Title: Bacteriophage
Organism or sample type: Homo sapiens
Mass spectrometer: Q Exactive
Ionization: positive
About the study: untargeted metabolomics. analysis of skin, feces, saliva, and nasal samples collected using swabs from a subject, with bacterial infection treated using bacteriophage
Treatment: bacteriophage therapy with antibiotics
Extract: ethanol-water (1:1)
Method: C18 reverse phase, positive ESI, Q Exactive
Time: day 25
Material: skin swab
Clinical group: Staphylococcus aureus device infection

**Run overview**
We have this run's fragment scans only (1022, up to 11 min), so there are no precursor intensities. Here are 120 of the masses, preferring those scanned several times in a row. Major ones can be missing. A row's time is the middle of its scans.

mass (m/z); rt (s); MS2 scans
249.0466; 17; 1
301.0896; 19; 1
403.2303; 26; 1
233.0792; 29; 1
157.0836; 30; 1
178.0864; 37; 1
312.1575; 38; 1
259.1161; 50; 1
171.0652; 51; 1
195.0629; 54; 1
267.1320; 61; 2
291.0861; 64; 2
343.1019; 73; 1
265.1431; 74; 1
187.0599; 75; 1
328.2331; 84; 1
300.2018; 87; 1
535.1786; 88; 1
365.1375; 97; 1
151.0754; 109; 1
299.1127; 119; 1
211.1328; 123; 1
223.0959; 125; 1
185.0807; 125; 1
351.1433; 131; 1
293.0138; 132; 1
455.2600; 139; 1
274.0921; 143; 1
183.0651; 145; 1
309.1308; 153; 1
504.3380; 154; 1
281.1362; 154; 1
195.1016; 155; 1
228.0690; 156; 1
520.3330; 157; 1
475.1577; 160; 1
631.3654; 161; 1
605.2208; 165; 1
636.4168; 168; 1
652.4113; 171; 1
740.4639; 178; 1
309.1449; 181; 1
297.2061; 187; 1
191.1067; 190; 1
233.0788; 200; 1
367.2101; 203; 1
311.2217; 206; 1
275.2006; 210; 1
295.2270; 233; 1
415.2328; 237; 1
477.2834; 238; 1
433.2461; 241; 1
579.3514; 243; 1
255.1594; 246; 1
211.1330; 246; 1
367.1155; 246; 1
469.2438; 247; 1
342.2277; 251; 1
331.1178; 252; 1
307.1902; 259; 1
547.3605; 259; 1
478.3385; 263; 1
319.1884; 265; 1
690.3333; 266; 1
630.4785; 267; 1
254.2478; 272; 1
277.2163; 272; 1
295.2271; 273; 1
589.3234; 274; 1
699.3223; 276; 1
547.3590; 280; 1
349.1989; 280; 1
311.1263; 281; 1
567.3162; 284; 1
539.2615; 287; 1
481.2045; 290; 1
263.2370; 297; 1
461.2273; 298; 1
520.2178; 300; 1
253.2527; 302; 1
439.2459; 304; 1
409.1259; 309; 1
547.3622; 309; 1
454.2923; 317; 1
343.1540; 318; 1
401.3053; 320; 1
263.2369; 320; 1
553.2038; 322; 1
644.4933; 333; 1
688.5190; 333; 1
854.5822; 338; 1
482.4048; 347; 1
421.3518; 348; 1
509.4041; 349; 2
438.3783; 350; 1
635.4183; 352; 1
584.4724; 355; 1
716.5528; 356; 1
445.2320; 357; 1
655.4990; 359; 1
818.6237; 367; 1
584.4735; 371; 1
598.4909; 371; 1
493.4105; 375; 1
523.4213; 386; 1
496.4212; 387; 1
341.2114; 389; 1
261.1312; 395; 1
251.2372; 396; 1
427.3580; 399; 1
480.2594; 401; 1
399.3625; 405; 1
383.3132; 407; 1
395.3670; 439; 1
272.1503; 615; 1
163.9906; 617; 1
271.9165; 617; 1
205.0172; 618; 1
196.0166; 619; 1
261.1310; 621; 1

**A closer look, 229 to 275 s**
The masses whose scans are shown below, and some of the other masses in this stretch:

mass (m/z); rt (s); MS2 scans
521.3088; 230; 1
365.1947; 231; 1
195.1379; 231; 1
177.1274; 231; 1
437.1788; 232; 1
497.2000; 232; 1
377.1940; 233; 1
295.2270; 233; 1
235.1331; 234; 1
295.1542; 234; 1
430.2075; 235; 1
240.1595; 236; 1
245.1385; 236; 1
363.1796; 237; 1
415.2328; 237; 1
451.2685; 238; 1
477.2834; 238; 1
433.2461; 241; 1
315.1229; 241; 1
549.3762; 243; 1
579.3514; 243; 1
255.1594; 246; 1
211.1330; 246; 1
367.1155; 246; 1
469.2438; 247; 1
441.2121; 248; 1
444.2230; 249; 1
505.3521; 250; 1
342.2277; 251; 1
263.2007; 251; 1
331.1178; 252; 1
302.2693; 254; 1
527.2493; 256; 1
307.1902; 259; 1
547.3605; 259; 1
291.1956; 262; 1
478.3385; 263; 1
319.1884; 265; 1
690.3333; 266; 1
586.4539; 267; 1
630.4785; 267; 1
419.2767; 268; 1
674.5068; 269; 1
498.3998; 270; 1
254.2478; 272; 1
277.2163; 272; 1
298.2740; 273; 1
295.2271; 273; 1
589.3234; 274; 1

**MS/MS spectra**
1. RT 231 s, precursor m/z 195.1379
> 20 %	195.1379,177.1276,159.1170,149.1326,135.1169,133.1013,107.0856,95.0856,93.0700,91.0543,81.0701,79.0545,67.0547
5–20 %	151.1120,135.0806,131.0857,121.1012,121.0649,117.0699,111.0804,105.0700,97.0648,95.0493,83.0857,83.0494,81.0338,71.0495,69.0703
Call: Composition C12H19O2+; not identified further. Estimated probability 1.00.
Peaks: 67.0547: C5H7+ | 69.0703: C5H9+ | 71.0495: C4H7O+ | 79.0545: C6H7+ | 81.0338: C5H5O+ | 81.0701: C6H9+ | 83.0494: C5H7O+ | 83.0857: C6H11+ | 91.0543: C7H7+ | 93.0700: C7H9+ | 95.0493: C6H7O+ | 95.0856: C7H11+ | 97.0648: C6H9O+ (loss of C6H10O) | 105.0700: C8H9+ (loss of C4H10O2) | 107.0856: C8H11+ (loss of C4H8O2) | 111.0804: C7H11O+ (loss of C5H8O) | 117.0699: C9H9+ | 121.0649: C8H9O+ (loss of C4H10O) | 121.1012: C9H13+ (loss of C3H6O2) | 131.0857: C10H11+ | 133.1013: C10H13+ (loss of C2H6O2) | 135.0806: C9H11O+ (loss of C3H8O) | 135.1169: C10H15+ (loss of C2H4O2) | 149.1326: C11H17+ (loss of CH2O2) | 151.1120: C10H15O+ (loss of C2H4O) | 159.1170: C12H15+ (loss of 2 H2O) | 177.1276: C12H17O+ (loss of H2O) | 195.1379: precursor

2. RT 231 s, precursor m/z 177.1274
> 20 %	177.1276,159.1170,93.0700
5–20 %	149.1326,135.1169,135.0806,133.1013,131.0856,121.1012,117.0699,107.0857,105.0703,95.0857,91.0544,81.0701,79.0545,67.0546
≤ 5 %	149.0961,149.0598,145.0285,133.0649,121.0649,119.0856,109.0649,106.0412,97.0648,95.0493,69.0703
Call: Composition C12H17O+; not identified further. Estimated probability 1.00.
Peaks: 67.0546: C5H7+ | 69.0703: C5H9+ | 79.0545: C6H7+ (loss of C6H10O) | 81.0701: C6H9+ (loss of C6H8O) | 91.0544: C7H7+ (loss of C5H10O) | 93.0700: C7H9+ (loss of C5H8O) | 95.0493: C6H7O+ (loss of C6H10) | 95.0857: C7H11+ (loss of C5H6O) | 97.0648: C6H9O+ (loss of C6H8) | 105.0703: C8H9+ (loss of C4H8O) | 107.0857: C8H11+ (loss of C4H6O) | 109.0649: C7H9O+ (loss of C5H8) | 117.0699: C9H9+ (loss of C3H8O) | 119.0856: C9H11+ (loss of C3H6O) | 121.0649: C8H9O+ (loss of C4H8) | 121.1012: C9H13+ (loss of C3H4O) | 131.0856: C10H11+ (loss of C2H6O) | 133.0649: C9H9O+ (loss of C3H8) | 133.1013: C10H13+ (loss of C2H4O) | 135.0806: C9H11O+ (loss of C3H6) | 135.1169: C10H15+ (loss of C2H2O) | 149.0961: C10H13O+ (loss of C2H4) | 149.1326: C11H17+ (loss of CO) | 159.1170: C12H15+ (loss of H2O) | 177.1276: precursor

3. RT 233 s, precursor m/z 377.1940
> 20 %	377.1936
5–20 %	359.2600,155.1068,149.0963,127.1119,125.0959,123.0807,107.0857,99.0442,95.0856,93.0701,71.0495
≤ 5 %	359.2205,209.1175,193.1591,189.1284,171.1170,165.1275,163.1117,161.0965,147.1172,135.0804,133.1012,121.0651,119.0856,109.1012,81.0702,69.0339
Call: Composition C19H30NaO6+; not identified further. Another ion of the same compound would help confirm this. Estimated probability 0.91.
Peaks: 69.0339: C4H5O+ | 71.0495: C4H7O+ | 81.0702: C6H9+ | 93.0701: C7H9+ | 95.0856: C7H11+ | 99.0442: C5H7O2+ | 107.0857: C8H11+ | 109.1012: C8H13+ | 119.0856: C9H11+ | 121.0651: C8H9O+ | 123.0807: C8H11O+ | 125.0959: C8H13O+ | 127.1119: C8H15O+ | 133.1012: C10H13+ | 135.0804: C9H11O+ | 147.1172: C11H15+ | 149.0963: C10H13O+ | 155.1068: C9H15O2+ | 161.0965: C11H13O+ | 163.1117: C11H15O+ | 165.1275: C11H17O+ | 171.1170: C13H15+ | 189.1284: C13H17O+ | 193.1591: C13H21O+ | 209.1175: C12H17O3+ | 377.1936: precursor

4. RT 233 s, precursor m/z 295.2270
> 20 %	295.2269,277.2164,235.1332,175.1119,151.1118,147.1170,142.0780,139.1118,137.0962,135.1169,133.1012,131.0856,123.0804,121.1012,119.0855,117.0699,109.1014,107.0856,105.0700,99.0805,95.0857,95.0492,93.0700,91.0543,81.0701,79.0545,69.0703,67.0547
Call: Composition C18H31O3+; not identified further. May be an in-source fragment. Estimated probability 1.00.
Peaks: 67.0547: C5H7+ | 69.0703: C5H9+ | 79.0545: C6H7+ | 81.0701: C6H9+ | 91.0543: C7H7+ | 93.0700: C7H9+ | 95.0492: C6H7O+ | 95.0857: C7H11+ | 99.0805: C6H11O+ | 105.0700: C8H9+ | 107.0856: C8H11+ | 109.1014: C8H13+ | 117.0699: C9H9+ | 119.0855: C9H11+ | 121.1012: C9H13+ | 123.0804: C8H11O+ | 131.0856: C10H11+ | 133.1012: C10H13+ | 135.1169: C10H15+ | 137.0962: C9H13O+ | 139.1118: C9H15O+ | 142.0780: C11H10+• | 147.1170: C11H15+ | 151.1118: C10H15O+ | 277.2164: C18H29O2+ (loss of H2O) | 295.2269: precursor

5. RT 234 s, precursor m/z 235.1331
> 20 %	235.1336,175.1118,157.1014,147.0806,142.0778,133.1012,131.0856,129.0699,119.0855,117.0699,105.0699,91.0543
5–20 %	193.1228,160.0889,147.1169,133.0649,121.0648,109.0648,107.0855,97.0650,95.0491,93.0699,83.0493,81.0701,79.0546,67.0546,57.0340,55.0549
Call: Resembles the [M+H-H2O]+ spectrum of Aerugidiol (CC1=CC(=O)C(=C(C)C)CC2C(C)(O)CCC12O, m/z 233.1536); the precursor differs by +O -CH2. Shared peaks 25, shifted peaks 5. Ion formula C14H19O3+. The formula is firmer than the structure.
Peaks: 79.0546: C6H7+ | 81.0701: C6H9+ | 83.0493: C5H7O+ | 91.0543: C7H7+ | 93.0699: C7H9+ | 95.0491: C6H7O+ | 97.0650: C6H9O+ | 105.0699: C8H9+ | 117.0699: C9H9+ | 119.0855: C9H11+ | 121.0648: C8H9O+ | 129.0699: C10H9+ | 131.0856: C10H11+ | 133.0649: C9H9O+ | 133.1012: C10H13+ | 142.0778: C11H10+• | 147.0806: C10H11O+ (loss of C4H8O2) | 147.1169: C11H15+ (loss of C3H4O3) | 157.1014: C12H13+ (loss of C2H6O3) | 175.1118: C12H15O+ (loss of C2H4O2) | 193.1228: C12H17O2+ (loss of C2H2O) | 235.1336: precursor

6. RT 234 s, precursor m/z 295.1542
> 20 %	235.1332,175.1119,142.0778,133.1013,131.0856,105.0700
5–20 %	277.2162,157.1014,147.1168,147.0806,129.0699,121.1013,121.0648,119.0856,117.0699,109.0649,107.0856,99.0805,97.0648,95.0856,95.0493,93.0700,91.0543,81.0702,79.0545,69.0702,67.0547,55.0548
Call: Likely formula C16H22O5 ([M+H]+, ion C16H23O5+). Estimated probability 0.95.
Peaks: 55.0548: C4H7+ | 67.0547: C5H7+ | 69.0702: C5H9+ | 79.0545: C6H7+ | 81.0702: C6H9+ | 91.0543: C7H7+ | 93.0700: C7H9+ | 95.0493: C6H7O+ | 95.0856: C7H11+ | 97.0648: C6H9O+ | 99.0805: C6H11O+ | 105.0700: C8H9+ | 107.0856: C8H11+ | 109.0649: C7H9O+ | 117.0699: C9H9+ | 119.0856: C9H11+ | 121.0648: C8H9O+ | 121.1013: C9H13+ | 129.0699: C10H9+ | 131.0856: C10H11+ | 133.1013: C10H13+ | 142.0778: C11H10+• | 147.0806: C10H11O+ | 147.1168: C11H15+ | 157.1014: C12H13+ | 175.1119: C12H15O+ | 235.1332: C14H19O3+ (loss of C2H4O2)

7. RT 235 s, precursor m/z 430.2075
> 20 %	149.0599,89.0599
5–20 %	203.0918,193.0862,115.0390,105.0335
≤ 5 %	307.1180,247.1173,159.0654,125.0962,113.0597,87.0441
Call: Likely formula C20H28O9 ([M+NH4]+, ion C20H32NO9+). Estimated probability 0.95.
Chance of each structure for C20H28O9 [M+NH4]+: O=C(CCCC(=O)OCCOCCOC(=O)c1ccccc1)OCCOCCO (in silico) 11% | other 89%
Peaks: 89.0599: C4H9O2+ | 105.0335: C7H5O+ | 113.0597: C6H9O2+ | 115.0390: C5H7O3+ | 149.0599: C9H9O2+ | 193.0862: C11H13O3+ | 203.0918: C9H15O5+ | 247.1173: C11H19O6+

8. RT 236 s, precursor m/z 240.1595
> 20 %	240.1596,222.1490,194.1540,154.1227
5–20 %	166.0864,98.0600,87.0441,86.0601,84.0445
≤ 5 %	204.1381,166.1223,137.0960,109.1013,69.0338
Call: Likely formula C13H21NO3 ([M+H]+, ion C13H22NO3+). Estimated probability 0.79.
Peaks: 84.0445: C4H6NO+ | 86.0601: C4H8NO+ | 87.0441: C4H7O2+ | 98.0600: C5H8NO+ | 137.0960: C9H13O+ | 154.1227: C9H16NO+ (loss of C4H6O2) | 166.0864: C9H12NO2+ (loss of C4H10O) | 194.1540: C12H20NO+ (loss of CH2O2) | 222.1490: C13H20NO2+ (loss of H2O) | 240.1596: precursor

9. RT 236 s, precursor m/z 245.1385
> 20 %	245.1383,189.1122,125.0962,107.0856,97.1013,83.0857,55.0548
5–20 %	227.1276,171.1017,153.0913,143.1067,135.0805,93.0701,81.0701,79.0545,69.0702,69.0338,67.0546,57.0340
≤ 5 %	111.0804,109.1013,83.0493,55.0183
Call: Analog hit: Diethyl 2-methyl-3-oxosuccinate | CCOC(=O)C(=O)C(C)C(=O)OCC | [M+H]+ | delta +42.0470 | +C3H6. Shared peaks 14, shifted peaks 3. Ion C12H21O5+, neutral C12H20O5. The formula is firmer than the structure.
Peaks: 55.0548: C4H7+ | 57.0340: C3H5O+ | 67.0546: C5H7+ | 69.0338: C4H5O+ | 69.0702: C5H9+ | 79.0545: C6H7+ | 81.0701: C6H9+ | 83.0857: C6H11+ | 93.0701: C7H9+ | 97.1013: C7H13+ | 107.0856: C8H11+ | 109.1013: C8H13+ | 111.0804: C7H11O+ | 125.0962: C8H13O+ | 135.0805: C9H11O+ | 153.0913: C9H13O2+ (loss of C3H8O3) | 171.1017: C9H15O3+ (loss of C3H6O2) | 189.1122: C9H17O4+ (loss of C3H4O) | 245.1383: precursor

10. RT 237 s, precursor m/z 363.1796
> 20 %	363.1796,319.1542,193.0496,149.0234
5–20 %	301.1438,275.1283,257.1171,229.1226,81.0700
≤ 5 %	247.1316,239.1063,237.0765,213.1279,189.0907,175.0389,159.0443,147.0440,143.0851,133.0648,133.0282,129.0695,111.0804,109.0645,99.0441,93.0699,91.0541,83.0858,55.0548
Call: Composition C20H27O6+; not identified further. Estimated probability 0.99.
Peaks: 55.0548: C4H7+ | 81.0700: C6H9+ | 83.0858: C6H11+ | 93.0699: C7H9+ | 99.0441: C5H7O2+ | 109.0645: C7H9O+ | 111.0804: C7H11O+ | 129.0695: C10H9+ | 133.0282: C8H5O2+ | 133.0648: C9H9O+ | 143.0851: C11H11+ | 147.0440: C9H7O2+ | 149.0234: C8H5O3+ | 175.0389: C10H7O3+ | 189.0907: C12H13O2+ | 193.0496: C10H9O4+ | 213.1279: C15H17O+ | 229.1226: C15H17O2+ | 237.0765: C12H13O5+ | 257.1171: C16H17O3+ | 275.1283: C16H19O4+ (loss of C4H8O2) | 301.1438: C18H21O4+ (loss of C2H6O2) | 319.1542: C18H23O5+ (loss of C2H4O) | 363.1796: precursor

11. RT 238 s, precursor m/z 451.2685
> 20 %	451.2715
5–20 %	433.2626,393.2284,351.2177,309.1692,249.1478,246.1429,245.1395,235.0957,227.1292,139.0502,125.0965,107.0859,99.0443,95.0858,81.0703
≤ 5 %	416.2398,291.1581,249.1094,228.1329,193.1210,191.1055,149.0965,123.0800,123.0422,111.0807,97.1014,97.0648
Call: Small ions: 149.0965 C10H13O+, 139.0502 C6H7N2O2+, 125.0965 C8H13O+, 111.0807 C7H11O+, 107.0859 C8H11+, 99.0443 C5H7O2+, 97.1014 C7H13+, 97.0648 C6H9O+, 95.0858 C7H11+, 81.0703 C6H9+. Formula: undetermined. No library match.

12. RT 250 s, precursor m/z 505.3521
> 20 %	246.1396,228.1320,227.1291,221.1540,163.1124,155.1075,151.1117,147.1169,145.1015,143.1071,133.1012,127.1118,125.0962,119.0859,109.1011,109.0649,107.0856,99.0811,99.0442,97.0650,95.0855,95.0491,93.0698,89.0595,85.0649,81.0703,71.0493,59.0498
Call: Composition C30H49O6+; not identified further. Estimated probability 0.99.
Peaks: 59.0498: C3H7O+ | 71.0493: C4H7O+ | 81.0703: C6H9+ | 85.0649: C5H9O+ | 93.0698: C7H9+ | 95.0491: C6H7O+ | 95.0855: C7H11+ | 97.0650: C6H9O+ | 99.0442: C5H7O2+ | 99.0811: C6H11O+ | 107.0856: C8H11+ | 109.0649: C7H9O+ | 109.1011: C8H13+ | 119.0859: C9H11+ | 125.0962: C8H13O+ | 127.1118: C8H15O+ | 133.1012: C10H13+ | 143.1071: C8H15O2+ | 145.1015: C11H13+ | 147.1169: C11H15+ | 151.1117: C10H15O+ | 155.1075: C9H15O2+ | 163.1124: C11H15O+ | 221.1540: C14H21O2+ | 246.1396: C19H18+•

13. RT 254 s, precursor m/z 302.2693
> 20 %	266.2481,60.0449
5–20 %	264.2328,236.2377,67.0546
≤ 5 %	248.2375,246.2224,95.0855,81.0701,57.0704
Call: Likely formula C17H35NO3 ([M+H]+, ion C17H36NO3+). Estimated probability 0.97.
Chance of each structure for C17H35NO3 [M+H]+: 2-dodecyl-5-(hydroxymethyl)pyrrolidine-3,4-diol, CCCCCCCCCCCCC1NC(CO)C(O)C1O 8% | CCC(O)CCCCCCCCC1CCC(O)C(CO)N1 (in silico) 7% | 2-(hydroxymethyl)-6-undecylpiperidine-3,4-diol, CCCCCCCCCCCC1CC(O)C(O)C(CO)N1 4% | other 81%
Peaks: 60.0449: C2H6NO+ | 67.0546: C5H7+ | 236.2377: C16H30N+ | 266.2481: C17H32NO+ (loss of 2 H2O)

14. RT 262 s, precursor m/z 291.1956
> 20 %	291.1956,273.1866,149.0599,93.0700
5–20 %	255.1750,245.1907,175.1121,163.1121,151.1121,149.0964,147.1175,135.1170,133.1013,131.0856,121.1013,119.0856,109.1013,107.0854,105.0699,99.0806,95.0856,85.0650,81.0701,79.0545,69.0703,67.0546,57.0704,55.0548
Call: Composition C18H27O3+; not identified further. Estimated probability 1.00.
Peaks: 55.0548: C4H7+ | 57.0704: C4H9+ | 67.0546: C5H7+ | 69.0703: C5H9+ | 79.0545: C6H7+ | 81.0701: C6H9+ | 85.0650: C5H9O+ | 93.0700: C7H9+ | 95.0856: C7H11+ | 99.0806: C6H11O+ | 105.0699: C8H9+ | 107.0854: C8H11+ | 109.1013: C8H13+ | 119.0856: C9H11+ | 121.1013: C9H13+ | 131.0856: C10H11+ | 133.1013: C10H13+ | 135.1170: C10H15+ | 147.1175: C11H15+ | 149.0599: C9H9O2+ | 149.0964: C10H13O+ | 151.1121: C10H15O+ | 163.1121: C11H15O+ | 175.1121: C12H15O+ | 245.1907: C17H25O+ (loss of CH2O2) | 255.1750: C18H23O+ (loss of 2 H2O) | 291.1956: precursor

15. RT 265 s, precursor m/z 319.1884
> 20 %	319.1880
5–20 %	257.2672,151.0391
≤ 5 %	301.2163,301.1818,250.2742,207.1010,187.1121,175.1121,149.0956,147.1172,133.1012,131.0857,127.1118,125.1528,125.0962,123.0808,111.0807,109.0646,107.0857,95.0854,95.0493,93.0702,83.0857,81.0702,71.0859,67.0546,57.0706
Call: Composition C17H28NaO4+; not identified further. Another ion of the same compound would help confirm this. Estimated probability 0.92.
Peaks: 57.0706: C4H9+ | 67.0546: C5H7+ | 71.0859: C5H11+ | 81.0702: C6H9+ | 83.0857: C6H11+ | 93.0702: C7H9+ | 95.0493: C6H7O+ | 95.0854: C7H11+ | 107.0857: C8H11+ | 109.0646: C7H9O+ | 111.0807: C7H11O+ | 123.0808: C8H11O+ | 125.0962: C8H13O+ | 127.1118: C8H15O+ | 131.0857: C10H11+ | 133.1012: C10H13+ | 147.1172: C11H15+ | 149.0956: C10H13O+ | 151.0391: C8H7O3+ | 175.1121: C12H15O+ | 207.1010: C12H15O3+ | 319.1880: precursor

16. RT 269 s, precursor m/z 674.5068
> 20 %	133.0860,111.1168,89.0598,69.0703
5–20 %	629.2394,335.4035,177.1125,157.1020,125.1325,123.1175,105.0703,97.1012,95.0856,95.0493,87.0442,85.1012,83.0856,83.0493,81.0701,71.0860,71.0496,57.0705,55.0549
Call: Tentatively CCCCCCCCCCCOCCOCCOCCOCCOCCOCCOCCOCCOCCOCCOCCO or a related isomer (C33H68O12, [M+NH4]+). Estimated probability 0.51.
Peaks: 55.0549: C4H7+ | 57.0705: C4H9+ | 69.0703: C5H9+ | 71.0496: C4H7O+ | 71.0860: C5H11+ | 81.0701: C6H9+ | 83.0493: C5H7O+ | 83.0856: C6H11+ | 85.1012: C6H13+ | 87.0442: C4H7O2+ | 89.0598: C4H9O2+ | 95.0493: C6H7O+ | 95.0856: C7H11+ | 97.1012: C7H13+ | 105.0703: C8H9+ | 111.1168: C8H15+ | 123.1175: C9H15+ | 125.1325: C9H17+ | 133.0860: C6H13O3+ | 157.1020: C12H13+ | 177.1125: C8H17O4+

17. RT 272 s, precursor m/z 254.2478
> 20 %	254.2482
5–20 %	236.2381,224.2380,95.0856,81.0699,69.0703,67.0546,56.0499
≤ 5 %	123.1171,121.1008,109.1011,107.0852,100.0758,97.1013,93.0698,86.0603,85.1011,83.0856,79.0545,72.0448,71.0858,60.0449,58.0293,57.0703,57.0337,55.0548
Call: Composition C16H32NO+; not identified further. Estimated probability 1.00.
Peaks: 55.0548: C4H7+ | 56.0499: C3H6N+ | 57.0337: C3H5O+ | 57.0703: C4H9+ | 58.0293: C2H4NO+ | 60.0449: C2H6NO+ | 67.0546: C5H7+ | 69.0703: C5H9+ | 71.0858: C5H11+ | 72.0448: C3H6NO+ | 79.0545: C6H7+ | 81.0699: C6H9+ | 83.0856: C6H11+ | 85.1011: C6H13+ | 86.0603: C4H8NO+ | 93.0698: C7H9+ | 95.0856: C7H11+ | 97.1013: C7H13+ | 100.0758: C5H10NO+ | 107.0852: C8H11+ | 109.1011: C8H13+ | 121.1008: C9H13+ | 123.1171: C9H15+ | 224.2380: C15H30N+ (loss of CH2O) | 236.2381: C16H30N+ (loss of H2O) | 254.2482: precursor

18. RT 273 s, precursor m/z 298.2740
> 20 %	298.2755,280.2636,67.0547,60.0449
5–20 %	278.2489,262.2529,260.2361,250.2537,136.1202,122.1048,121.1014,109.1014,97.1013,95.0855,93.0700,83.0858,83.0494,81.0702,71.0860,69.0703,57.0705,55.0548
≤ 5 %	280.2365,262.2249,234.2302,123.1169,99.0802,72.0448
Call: Composition C18H36NO2+; not identified further. Estimated probability 1.00.
Peaks: 55.0548: C4H7+ | 57.0705: C4H9+ | 60.0449: C2H6NO+ | 67.0547: C5H7+ | 69.0703: C5H9+ | 71.0860: C5H11+ | 72.0448: C3H6NO+ | 81.0702: C6H9+ | 83.0494: C5H7O+ | 83.0858: C6H11+ | 93.0700: C7H9+ | 95.0855: C7H11+ | 97.1013: C7H13+ | 99.0802: C6H11O+ | 109.1014: C8H13+ | 121.1014: C9H13+ | 123.1169: C9H15+ | 250.2537: C17H32N+ (loss of CH4O2) | 262.2529: C18H32N+ (loss of 2 H2O) | 280.2636: C18H34NO+ (loss of H2O) | 298.2755: precursor

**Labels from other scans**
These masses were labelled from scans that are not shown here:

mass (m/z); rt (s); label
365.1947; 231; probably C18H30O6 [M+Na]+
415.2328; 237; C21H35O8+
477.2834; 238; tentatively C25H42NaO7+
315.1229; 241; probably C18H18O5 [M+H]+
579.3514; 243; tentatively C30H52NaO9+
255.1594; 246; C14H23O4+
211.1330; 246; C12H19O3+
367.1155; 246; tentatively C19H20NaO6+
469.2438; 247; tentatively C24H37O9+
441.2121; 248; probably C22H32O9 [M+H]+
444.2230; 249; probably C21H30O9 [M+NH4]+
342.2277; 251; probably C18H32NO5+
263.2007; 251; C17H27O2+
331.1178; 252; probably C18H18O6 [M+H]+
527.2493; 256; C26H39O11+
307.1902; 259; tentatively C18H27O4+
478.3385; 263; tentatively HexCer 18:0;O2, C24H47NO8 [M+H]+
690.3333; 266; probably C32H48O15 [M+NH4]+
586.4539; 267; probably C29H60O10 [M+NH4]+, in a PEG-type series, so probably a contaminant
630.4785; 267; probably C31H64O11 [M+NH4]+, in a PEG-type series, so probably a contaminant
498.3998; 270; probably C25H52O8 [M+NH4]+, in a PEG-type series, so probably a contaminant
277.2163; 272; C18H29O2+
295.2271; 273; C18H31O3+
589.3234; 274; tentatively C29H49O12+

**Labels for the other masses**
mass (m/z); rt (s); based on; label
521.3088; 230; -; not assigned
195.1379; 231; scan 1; C12H19O2+
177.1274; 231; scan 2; C12H17O+
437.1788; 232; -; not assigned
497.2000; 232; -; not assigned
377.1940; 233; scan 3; probably C19H30NaO6+
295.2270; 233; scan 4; C18H31O3+
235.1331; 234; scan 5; C14H19O3+
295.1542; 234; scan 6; probably C16H22O5 [M+H]+
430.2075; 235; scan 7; probably C20H28O9 [M+NH4]+
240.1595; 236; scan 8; probably C13H21NO3 [M+H]+
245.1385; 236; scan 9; probably C12H20O5 [M+H]+
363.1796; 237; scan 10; C20H27O6+
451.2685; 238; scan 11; not assigned
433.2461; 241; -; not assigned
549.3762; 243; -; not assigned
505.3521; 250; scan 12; C30H49O6+
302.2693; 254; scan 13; probably C17H35NO3 [M+H]+
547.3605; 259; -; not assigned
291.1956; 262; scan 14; C18H27O3+
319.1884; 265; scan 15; probably C17H28NaO4+
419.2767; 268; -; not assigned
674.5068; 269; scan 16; tentatively CCCCCCCCCCCOCCOCCOCCOCCOCCOCCOCCOCCOCCOCCOCCO or an isomer, C33H68O12 [M+NH4]+, usually a lab contaminant
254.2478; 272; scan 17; C16H32NO+
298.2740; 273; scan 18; C18H36NO2+